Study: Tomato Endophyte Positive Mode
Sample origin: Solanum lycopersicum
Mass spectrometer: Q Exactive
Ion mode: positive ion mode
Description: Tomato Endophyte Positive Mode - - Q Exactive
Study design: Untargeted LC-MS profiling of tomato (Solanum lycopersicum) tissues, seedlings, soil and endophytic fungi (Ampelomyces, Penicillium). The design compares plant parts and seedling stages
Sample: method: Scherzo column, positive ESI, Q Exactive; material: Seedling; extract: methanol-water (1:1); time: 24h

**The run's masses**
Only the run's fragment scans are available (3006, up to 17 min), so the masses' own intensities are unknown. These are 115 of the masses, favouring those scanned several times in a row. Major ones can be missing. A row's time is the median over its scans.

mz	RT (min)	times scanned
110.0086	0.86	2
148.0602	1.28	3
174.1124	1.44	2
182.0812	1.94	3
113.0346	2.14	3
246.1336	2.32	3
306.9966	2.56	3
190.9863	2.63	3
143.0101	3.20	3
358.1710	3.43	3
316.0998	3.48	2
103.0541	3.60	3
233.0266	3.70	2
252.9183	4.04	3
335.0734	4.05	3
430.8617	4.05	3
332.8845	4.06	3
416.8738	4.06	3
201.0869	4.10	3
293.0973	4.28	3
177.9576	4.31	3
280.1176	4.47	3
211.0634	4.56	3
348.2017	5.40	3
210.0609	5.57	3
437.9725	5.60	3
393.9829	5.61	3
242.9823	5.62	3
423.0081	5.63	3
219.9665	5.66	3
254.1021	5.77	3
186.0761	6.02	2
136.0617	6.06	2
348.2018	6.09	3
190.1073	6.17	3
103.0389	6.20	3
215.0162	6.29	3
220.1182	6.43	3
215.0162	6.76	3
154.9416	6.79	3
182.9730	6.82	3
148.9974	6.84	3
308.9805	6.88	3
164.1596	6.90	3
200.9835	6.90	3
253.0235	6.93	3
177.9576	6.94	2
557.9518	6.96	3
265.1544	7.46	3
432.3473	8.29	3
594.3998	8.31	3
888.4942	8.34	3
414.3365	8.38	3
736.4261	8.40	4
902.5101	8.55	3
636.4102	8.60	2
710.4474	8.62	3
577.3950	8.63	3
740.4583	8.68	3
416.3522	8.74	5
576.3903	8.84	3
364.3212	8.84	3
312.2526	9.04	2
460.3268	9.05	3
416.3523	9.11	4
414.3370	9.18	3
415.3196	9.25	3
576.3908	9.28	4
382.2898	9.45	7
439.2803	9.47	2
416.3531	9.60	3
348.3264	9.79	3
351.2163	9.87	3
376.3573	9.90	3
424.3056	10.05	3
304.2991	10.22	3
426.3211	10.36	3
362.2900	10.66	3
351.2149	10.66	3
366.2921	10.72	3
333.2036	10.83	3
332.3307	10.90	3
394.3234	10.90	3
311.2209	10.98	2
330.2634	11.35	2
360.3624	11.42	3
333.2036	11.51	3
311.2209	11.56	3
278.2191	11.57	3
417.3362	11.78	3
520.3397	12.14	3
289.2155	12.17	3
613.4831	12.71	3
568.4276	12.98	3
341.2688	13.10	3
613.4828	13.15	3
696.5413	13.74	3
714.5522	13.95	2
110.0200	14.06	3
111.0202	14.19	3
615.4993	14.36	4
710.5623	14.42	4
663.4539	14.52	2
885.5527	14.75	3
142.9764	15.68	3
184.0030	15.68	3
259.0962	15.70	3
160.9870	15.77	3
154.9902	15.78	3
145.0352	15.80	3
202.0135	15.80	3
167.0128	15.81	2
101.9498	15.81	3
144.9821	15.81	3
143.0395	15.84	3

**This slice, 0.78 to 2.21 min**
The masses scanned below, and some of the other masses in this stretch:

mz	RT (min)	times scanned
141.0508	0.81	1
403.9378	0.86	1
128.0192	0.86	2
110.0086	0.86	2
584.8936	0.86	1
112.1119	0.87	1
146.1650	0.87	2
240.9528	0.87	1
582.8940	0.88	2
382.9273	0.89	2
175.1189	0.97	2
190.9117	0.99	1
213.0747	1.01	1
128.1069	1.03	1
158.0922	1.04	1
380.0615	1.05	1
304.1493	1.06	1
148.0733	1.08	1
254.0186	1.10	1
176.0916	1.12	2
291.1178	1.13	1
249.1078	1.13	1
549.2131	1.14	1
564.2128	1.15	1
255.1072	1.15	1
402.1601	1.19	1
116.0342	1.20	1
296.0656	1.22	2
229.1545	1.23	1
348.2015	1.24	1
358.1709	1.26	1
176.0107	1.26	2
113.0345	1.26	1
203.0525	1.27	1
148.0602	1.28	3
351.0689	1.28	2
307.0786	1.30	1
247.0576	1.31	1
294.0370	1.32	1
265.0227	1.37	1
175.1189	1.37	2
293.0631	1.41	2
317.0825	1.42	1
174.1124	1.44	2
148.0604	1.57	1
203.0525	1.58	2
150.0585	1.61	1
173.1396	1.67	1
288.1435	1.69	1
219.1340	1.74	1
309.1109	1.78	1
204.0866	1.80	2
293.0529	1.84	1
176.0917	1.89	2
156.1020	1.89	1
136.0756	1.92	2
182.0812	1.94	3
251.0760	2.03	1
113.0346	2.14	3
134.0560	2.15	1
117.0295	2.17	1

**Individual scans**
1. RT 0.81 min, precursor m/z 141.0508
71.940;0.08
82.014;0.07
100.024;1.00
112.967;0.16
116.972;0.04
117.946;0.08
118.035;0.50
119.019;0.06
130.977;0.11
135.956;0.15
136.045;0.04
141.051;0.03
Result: Probably not a sample metabolite as such: magnesium adduct ion, MgC4H9N2O2+. Estimated probability 0.76.

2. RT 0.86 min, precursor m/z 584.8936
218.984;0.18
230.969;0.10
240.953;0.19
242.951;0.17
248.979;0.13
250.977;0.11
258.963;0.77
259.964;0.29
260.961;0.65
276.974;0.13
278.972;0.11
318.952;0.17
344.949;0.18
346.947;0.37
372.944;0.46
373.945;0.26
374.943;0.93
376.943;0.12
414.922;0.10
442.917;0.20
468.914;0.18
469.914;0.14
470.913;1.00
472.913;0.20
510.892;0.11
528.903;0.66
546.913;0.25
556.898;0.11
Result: Likely inorganic or metal-containing ion. Estimated probability 0.80.

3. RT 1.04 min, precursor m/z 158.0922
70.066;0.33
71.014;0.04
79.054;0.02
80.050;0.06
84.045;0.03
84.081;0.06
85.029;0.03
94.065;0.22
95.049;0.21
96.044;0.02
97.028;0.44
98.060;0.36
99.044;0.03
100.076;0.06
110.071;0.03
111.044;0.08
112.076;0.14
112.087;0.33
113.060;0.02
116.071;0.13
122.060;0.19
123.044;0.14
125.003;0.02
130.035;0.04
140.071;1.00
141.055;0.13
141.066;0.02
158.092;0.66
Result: Likely formula C6H11N3O2 ([M+H]+, ion C6H12N3O2+).

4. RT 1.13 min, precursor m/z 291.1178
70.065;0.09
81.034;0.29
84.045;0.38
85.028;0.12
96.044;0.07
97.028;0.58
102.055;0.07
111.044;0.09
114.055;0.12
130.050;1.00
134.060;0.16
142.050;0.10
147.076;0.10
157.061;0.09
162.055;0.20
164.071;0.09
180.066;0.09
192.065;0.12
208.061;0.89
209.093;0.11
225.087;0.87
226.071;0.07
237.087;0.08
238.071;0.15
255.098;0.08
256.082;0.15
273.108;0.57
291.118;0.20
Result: Likely formula C11H18N2O7 ([M+H]+, ion C11H19N2O7+). Estimated probability 0.75. Likely class: Carboxylic acids and derivatives.
Assigned peaks: 291.118: precursor; 273.108: C11H17N2O6+ (loss of H2O); 256.082: C11H14NO6+ (loss of H2O + NH3); 255.098: C11H15N2O5+ (loss of 2 H2O); 238.071: C11H12NO5+ (loss of 2 H2O + NH3); 237.087: C11H13N2O4+ (loss of 3 H2O); 226.071: C10H12NO5+; 225.087: C10H13N2O4+; 209.093: C10H13N2O3+; 208.061: C10H10NO4+; 192.065: C10H10NO3+; 180.066: C9H10NO3+; 164.071: C9H10NO2+; 162.055: C9H8NO2+; 157.061: C6H9N2O3+; 147.076: C5H11N2O3+; 142.050: C6H8NO3+; 134.060: C8H8NO+; 130.050: C5H8NO3+; 114.055: C5H8NO2+; 111.044: C6H7O2+; 102.055: C4H8NO2+; 97.028: C5H5O2+; 96.044: C5H6NO+; 85.028: C4H5O2+; 84.045: C4H6NO+; 81.034: C5H5O+; 70.065: C4H8N+
Ranked candidates: Chrysopine, NC(=O)CCC1NCC2(OCC(O)C(O)C2O)OC1=O as [M+H]+ (0.25); NC(=O)CCC(NCC(=O)C(O)C(O)C(O)CO)C(=O)O as [M+H-H2O]+ (0.21); not listed (0.54)

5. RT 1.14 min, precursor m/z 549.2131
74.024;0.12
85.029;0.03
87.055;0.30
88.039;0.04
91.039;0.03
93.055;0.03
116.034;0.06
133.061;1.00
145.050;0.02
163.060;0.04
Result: Small ions: 116.034 C4H6NO3+, 87.055 C3H7N2O+, 74.024 C2H4NO2+. Ranked ion formulas (unconfirmed): C19H37N2O16+, score 0.34.

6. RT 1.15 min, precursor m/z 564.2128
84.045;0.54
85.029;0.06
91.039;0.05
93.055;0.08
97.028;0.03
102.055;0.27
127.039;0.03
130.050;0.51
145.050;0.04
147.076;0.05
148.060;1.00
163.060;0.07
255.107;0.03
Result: Small ions: 148.060 C5H10NO4+, 130.050 C5H8NO3+, 102.055 C4H8NO2+, 93.055 C3H9O3+, 85.029 C4H5O2+, 84.045 C4H6NO+. Often a marker: 84.045 (glutamate or glutamine fragment); isomers are possible.

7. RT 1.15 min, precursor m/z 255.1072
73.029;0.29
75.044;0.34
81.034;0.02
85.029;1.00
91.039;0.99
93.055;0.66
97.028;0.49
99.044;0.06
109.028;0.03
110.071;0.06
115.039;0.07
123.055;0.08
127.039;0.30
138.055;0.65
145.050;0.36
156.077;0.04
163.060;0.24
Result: Tentatively OCC(O)COC1OC(CO)C(O)C(O)C1O or a related isomer (C9H18O8, [M+H]+). Estimated probability 0.52.
Assigned peaks: 163.060: C6H11O5+ (loss of C3H8O3); 145.050: C6H9O4+; 127.039: C6H7O3+; 115.039: C5H7O3+; 99.044: C5H7O2+; 97.028: C5H5O2+; 93.055: C3H9O3+; 91.039: C3H7O3+; 85.029: C4H5O2+; 75.044: C3H7O2+; 73.029: C3H5O2+

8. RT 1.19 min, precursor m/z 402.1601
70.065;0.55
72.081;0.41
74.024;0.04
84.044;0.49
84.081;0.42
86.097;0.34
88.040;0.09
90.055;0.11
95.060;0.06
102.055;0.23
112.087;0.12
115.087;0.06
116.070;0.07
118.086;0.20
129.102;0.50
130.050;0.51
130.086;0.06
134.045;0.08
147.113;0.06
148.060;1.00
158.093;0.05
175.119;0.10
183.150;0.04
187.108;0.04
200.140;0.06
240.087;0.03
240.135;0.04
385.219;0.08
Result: Small ions: 147.113 C6H15N2O2+, 130.086 C6H12NO2+, 130.050 C5H8NO3+, 129.102 C6H13N2O+, 118.086 C5H12NO2+, 116.070 C5H10NO2+, 115.087 C5H11N2O+, 112.087 C5H10N3+, 102.055 C4H8NO2+, 95.060 C5H7N2+, 90.055 C3H8NO2+, 88.040 C3H6NO2+, 86.097 C5H12N+, 84.081 C5H10N+, 84.044 C4H6NO+, 72.081 C4H10N+, 70.065 C4H8N+. Often a marker: 86.097 (leucine or isoleucine immonium), 84.081 (lysine or pipecolate immonium), 84.044 (glutamate or glutamine fragment); isomers are possible.

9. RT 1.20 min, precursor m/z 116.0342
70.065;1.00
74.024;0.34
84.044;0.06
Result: Likely formula C4H5NO3 ([M+H]+, ion C4H6NO3+). Much of the strong signal is not assigned to this ion.

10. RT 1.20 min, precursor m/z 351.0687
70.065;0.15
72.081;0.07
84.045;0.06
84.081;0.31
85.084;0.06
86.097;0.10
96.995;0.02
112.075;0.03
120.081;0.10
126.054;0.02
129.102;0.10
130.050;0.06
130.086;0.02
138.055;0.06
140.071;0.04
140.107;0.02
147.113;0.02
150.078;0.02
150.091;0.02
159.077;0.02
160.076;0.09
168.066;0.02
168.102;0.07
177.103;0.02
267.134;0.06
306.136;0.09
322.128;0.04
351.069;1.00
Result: Small ions: 168.066 C8H10NO3+, 147.113 C6H15N2O2+, 140.107 C8H14NO+, 140.071 C7H10NO2+, 138.055 C7H8NO2+, 130.086 C6H12NO2+, 130.050 C5H8NO3+, 129.102 C6H13N2O+, 120.081 C8H10N+, 112.075 C6H10NO+, 86.097 C5H12N+, 84.081 C5H10N+, 84.045 C4H6NO+, 72.081 C4H10N+, 70.065 C4H8N+. Often a marker: 120.081 (phenylalanine immonium), 86.097 (leucine or isoleucine immonium), 84.081 (lysine or pipecolate immonium); isomers are possible.

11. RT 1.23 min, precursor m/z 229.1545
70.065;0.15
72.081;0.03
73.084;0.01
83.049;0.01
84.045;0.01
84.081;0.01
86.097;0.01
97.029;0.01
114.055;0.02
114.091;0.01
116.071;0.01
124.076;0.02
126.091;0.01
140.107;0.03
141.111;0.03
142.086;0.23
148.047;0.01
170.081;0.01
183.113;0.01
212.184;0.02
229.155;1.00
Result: Likely Tmap, CC(C(=O)N1CCCC1C(=O)[O-])[N+](C)(C)C (C11H21N2O3, [M]+). Estimated probability 0.71. Likely class: Carboxylic acids and derivatives.
Assigned peaks: 229.155: precursor; 170.081: C8H12NO3+ (loss of C3H9N); 142.086: C7H12NO2+ (loss of C4H9NO); 140.107: C8H14NO+ (loss of C3H7NO2); 124.076: C7H10NO+; 116.071: C5H10NO2+; 114.091: C6H12NO+; 114.055: C5H8NO2+; 86.097: C5H12N+; 84.081: C5H10N+; 83.049: C5H7O+; 72.081: C4H10N+; 70.065: C4H8N+ pyrrolinium (proline/pyrrolidine immonium)
Ranked candidates for C11H20N2O3 [M]+: Tmap, CC(C(=O)N1CCCC1C(=O)[O-])[N+](C)(C)C (0.71); not listed (0.29)

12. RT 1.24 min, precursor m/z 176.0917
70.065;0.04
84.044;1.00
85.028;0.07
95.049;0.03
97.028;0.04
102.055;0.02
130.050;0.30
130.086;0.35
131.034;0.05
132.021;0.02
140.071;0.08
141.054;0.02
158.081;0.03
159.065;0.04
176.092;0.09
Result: [M+H]+ of C7H13NO4; best candidate, uncertain: Poly(gamma-ethyl L-glutamate), CCOC(=O)CCC(N)C(=O)O. Estimated probability 0.64. Likely class: Carboxylic acids and derivatives.
Assigned peaks: 176.092: precursor; 140.071: C7H10NO2+ (loss of 2 H2O); 131.034: C5H7O4+ (loss of C2H7N); 130.086: C6H12NO2+ (loss of CH2O2); 130.050: C5H8NO3+ (loss of C2H6O); 97.028: C5H5O2+; 85.028: C4H5O2+ (loss of C3H9NO2); 84.044: C4H6NO+ (loss of C3H8O3); 70.065: C4H8N+
Ranked candidates for C7H13NO4 [M+H]+: Poly(gamma-ethyl L-glutamate), CCOC(=O)CCC(N)C(=O)O (0.64); not listed (0.36)

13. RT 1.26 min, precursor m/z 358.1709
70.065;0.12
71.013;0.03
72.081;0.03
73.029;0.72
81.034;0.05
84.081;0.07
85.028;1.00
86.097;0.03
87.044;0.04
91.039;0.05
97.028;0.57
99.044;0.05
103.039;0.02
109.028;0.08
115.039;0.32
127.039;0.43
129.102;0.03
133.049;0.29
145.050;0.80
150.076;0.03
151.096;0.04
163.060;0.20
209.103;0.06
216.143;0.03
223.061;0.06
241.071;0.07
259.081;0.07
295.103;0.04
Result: Tentatively Gaultherioside, CCOC1OC(COC2OCC(O)C(O)C2O)C(O)C(O)C1O or a related isomer (C13H24O10, [M+NH4]+). Estimated probability 0.52. Likely class: Organooxygen compounds.
Assigned peaks: 295.103: C11H19O9+; 259.081: C11H15O7+; 241.071: C11H13O6+; 209.103: C8H17O6+; 163.060: C6H11O5+; 145.050: C6H9O4+; 133.049: C5H9O4+; 127.039: C6H7O3+; 115.039: C5H7O3+; 109.028: C6H5O2+; 99.044: C5H7O2+; 97.028: C5H5O2+; 91.039: C3H7O3+; 87.044: C4H7O2+; 85.028: C4H5O2+; 81.034: C5H5O+; 73.029: C3H5O2+
Ranked candidates for C13H24O10 [M+NH4]+: Gaultherioside, CCOC1OC(COC2OCC(O)C(O)C2O)C(O)C(O)C1O (0.34); CCOC1OCC(O)C(O)C1OC1OC(CO)C(O)C(O)C1O (0.04); not listed (0.62)

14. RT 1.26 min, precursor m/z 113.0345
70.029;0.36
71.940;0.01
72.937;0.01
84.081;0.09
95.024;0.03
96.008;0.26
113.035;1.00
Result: Likely Uracil, O=c1cc[nH]c(=O)[nH]1 (C4H4N2O2, [M+H]+). Estimated probability 0.78. Likely class: Diazines.
Assigned peaks: 113.035: precursor; 96.008: C4H2NO2+ (loss of NH3); 95.024: C4H3N2O+ (loss of H2O); 70.029: C3H4NO+ (loss of HNCO)
Ranked candidates for C4H4N2O2 [M+H]+: Uracil, O=c1cc[nH]c(=O)[nH]1 (0.78); not listed (0.22)

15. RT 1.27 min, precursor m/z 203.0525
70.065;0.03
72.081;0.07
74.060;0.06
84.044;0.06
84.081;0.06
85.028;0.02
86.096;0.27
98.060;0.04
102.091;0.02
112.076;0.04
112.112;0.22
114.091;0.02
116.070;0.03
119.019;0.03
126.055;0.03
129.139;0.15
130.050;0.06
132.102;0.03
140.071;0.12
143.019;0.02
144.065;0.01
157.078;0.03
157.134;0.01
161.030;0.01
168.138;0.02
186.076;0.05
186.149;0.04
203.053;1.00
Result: Small ions: 130.050 C5H8NO3+, 126.055 C6H8NO2+, 98.060 C5H8NO+, 84.044 C4H6NO+. Often a marker: 84.044 (glutamate or glutamine fragment); isomers are possible.

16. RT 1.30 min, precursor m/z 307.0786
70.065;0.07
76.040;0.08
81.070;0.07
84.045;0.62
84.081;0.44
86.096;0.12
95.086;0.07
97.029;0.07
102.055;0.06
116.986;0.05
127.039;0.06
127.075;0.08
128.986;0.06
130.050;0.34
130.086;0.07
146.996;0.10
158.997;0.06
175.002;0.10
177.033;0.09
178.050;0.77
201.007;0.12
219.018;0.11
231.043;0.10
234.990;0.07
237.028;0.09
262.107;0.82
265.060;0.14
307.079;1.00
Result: Small ions: 130.086 C6H12NO2+, 130.050 C5H8NO3+, 127.075 C7H11O2+, 127.039 C6H7O3+, 102.055 C4H8NO2+, 97.029 C5H5O2+, 95.086 C7H11+, 86.096 C5H12N+, 84.081 C5H10N+, 84.045 C4H6NO+, 81.070 C6H9+, 76.040 C2H6NO2+, 70.065 C4H8N+. Often a marker: 84.081 (lysine or pipecolate immonium), 84.045 (glutamate or glutamine fragment); isomers are possible.

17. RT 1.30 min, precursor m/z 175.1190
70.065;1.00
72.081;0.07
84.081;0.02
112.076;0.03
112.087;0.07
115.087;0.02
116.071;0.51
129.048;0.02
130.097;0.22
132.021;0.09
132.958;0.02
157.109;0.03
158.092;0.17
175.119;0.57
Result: Likely Arginine, NC(N)=NCCCC(N)C(=O)O (C6H14N4O2, [M+H]+). Estimated probability 0.83. Likely class: Carboxylic acids and derivatives.
Assigned peaks: 175.119: precursor; 158.092: C6H12N3O2+ (loss of NH3); 130.097: C5H12N3O+ (loss of CH3NO); 116.071: C5H10NO2+ (piece *CCCC(N)C(=O)O); 112.087: C5H10N3+ (loss of CH5NO2); 72.081: C4H10N+; 70.065: C4H8N+
Ranked candidates for C6H14N4O2 [M+H]+: Arginine, NC(N)=NCCCC(N)C(=O)O (0.83); not listed (0.17)

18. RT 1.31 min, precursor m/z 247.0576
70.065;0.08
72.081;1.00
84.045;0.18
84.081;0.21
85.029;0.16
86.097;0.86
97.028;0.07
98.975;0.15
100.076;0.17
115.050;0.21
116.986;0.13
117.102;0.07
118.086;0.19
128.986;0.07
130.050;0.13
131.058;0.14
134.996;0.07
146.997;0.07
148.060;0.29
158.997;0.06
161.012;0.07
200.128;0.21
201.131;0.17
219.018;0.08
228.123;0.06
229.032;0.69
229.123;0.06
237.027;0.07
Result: Small ions: 130.050 C5H8NO3+, 118.086 C5H12NO2+, 115.050 C4H7N2O2+, 100.076 C5H10NO+, 97.028 C5H5O2+, 86.097 C5H12N+, 85.029 C4H5O2+, 84.081 C5H10N+, 84.045 C4H6NO+, 72.081 C4H10N+, 70.065 C4H8N+. Often a marker: 86.097 (leucine or isoleucine immonium), 84.081 (lysine or pipecolate immonium), 84.045 (glutamate or glutamine fragment); isomers are possible.

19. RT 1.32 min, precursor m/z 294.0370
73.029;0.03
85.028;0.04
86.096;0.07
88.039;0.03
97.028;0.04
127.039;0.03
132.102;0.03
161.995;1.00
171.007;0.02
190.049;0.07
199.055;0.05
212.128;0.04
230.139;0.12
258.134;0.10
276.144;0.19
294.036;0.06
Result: Mass differences fit C5H8O4 to 161.995. Small ions: 86.096 C5H12N+. Ranked ion formulas (unconfirmed): C9H13NO8P+, score 0.20.

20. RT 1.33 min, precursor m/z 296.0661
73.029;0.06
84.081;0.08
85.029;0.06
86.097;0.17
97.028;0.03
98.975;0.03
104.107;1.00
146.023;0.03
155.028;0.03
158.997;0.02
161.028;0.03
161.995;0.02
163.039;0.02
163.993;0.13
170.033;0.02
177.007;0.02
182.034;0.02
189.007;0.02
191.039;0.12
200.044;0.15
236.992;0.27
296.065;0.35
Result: Likely Glycero-3-phosphocholine, C[N+](C)(C)CCOP(=O)([O-])OCC(O)CO (C8H20NO6P, [M+K]+). Estimated probability 0.87. Likely class: Glycerophospholipids. This scan alone may not settle the call.
Assigned peaks: 296.065: precursor; 236.992: C5H11KO6P+ (piece *CCOP(=O)([O-])OCC(O)CO); 104.107: C5H14NO+ choline; 86.097: C5H12N+; 85.029: C4H5O2+; 84.081: C5H10N+; 73.029: C3H5O2+
Ranked candidates for C8H20NO6P [M+K]+: Glycero-3-phosphocholine, C[N+](C)(C)CCOP(=O)([O-])OCC(O)CO (0.87); not listed (0.13)

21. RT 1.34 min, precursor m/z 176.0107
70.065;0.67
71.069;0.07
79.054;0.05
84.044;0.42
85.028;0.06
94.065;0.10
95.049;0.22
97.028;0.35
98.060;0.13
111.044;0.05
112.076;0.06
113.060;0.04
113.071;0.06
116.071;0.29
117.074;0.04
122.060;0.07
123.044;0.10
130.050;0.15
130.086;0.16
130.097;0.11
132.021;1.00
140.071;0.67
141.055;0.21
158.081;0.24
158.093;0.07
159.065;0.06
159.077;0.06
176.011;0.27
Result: Ion formula probably C7H7KNO2+. Another ion of the same compound would help confirm this.

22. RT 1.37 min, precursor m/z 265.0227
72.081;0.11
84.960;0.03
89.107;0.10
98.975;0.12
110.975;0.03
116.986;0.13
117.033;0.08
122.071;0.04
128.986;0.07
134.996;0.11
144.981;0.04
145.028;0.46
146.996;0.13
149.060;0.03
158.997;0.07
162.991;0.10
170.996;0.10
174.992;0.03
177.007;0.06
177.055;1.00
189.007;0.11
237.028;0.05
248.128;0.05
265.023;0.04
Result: Probably not a sample metabolite as such: calcium adduct ion, CaC7H13O8+. Estimated probability 0.71.

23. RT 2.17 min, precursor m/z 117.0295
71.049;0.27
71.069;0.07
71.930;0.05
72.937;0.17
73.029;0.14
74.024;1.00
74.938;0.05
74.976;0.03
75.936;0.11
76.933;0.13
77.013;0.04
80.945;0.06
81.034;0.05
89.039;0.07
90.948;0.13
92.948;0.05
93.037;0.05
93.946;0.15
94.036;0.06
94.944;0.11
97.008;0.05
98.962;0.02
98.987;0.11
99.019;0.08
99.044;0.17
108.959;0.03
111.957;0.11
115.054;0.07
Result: Ion formula probably C3H5N2O3+.

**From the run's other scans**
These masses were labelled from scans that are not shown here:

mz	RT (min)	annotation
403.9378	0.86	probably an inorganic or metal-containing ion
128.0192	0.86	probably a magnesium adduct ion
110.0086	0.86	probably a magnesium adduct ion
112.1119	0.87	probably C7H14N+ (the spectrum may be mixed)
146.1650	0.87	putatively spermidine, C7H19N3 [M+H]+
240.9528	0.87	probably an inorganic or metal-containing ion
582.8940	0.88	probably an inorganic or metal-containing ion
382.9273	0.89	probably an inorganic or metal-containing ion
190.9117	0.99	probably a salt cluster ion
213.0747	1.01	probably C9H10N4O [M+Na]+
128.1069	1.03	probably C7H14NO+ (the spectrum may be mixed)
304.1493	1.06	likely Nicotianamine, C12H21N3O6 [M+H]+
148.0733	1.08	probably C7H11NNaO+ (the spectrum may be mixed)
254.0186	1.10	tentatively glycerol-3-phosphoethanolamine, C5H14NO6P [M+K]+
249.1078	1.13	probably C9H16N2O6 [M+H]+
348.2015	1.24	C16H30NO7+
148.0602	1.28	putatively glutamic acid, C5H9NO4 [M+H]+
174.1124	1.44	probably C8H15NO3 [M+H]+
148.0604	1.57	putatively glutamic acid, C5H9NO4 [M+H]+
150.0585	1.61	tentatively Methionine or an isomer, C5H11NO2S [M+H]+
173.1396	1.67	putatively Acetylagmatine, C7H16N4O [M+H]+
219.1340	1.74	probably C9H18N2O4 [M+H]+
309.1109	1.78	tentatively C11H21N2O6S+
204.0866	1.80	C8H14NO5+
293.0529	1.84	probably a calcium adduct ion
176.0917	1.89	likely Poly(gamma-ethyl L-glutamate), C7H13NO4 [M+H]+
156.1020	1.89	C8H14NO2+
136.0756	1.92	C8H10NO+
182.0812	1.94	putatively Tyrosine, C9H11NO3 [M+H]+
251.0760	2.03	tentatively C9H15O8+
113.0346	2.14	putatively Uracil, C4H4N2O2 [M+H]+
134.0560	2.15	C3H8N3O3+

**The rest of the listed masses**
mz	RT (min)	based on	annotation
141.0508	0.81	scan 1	probably a magnesium adduct ion
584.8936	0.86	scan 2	probably an inorganic or metal-containing ion
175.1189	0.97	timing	probably [M+NH4]+ of the molecule that gives 158.0922 (C6H11N3O2)
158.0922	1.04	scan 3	probably C6H11N3O2 [M+H]+
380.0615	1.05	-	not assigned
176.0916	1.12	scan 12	tentatively Poly(gamma-ethyl L-glutamate), C7H13NO4 [M+H]+
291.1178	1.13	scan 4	probably C11H18N2O7 [M+H]+
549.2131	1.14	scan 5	not assigned
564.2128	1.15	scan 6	not assigned
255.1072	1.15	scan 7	tentatively OCC(O)COC1OC(CO)C(O)C(O)C1O or an isomer, C9H18O8 [M+H]+
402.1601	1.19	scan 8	not assigned
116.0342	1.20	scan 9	probably C4H5NO3 [M+H]+ (the spectrum may be mixed)
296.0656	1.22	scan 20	likely Glycero-3-phosphocholine, C8H20NO6P [M+K]+
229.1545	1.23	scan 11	likely Tmap, C11H21N2O3 [M]+
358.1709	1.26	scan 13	tentatively Gaultherioside or an isomer, C13H24O10 [M+NH4]+
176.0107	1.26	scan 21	tentatively C7H7KNO2+
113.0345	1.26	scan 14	likely Uracil, C4H4N2O2 [M+H]+
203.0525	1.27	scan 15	not assigned
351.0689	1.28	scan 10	not assigned
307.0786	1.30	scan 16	not assigned
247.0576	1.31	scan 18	not assigned
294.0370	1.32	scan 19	not assigned
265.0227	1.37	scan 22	probably a calcium adduct ion
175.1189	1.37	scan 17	likely Arginine, C6H14N4O2 [M+H]+
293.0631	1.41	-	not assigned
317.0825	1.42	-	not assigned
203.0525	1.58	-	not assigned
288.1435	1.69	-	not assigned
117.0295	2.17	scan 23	tentatively C3H5N2O3+

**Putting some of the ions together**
- At 1.04 min, 2 masses probably come from one molecule, C6H11N3O2: 158.0922 [M+H]+ and 175.1189 [M+NH4]+.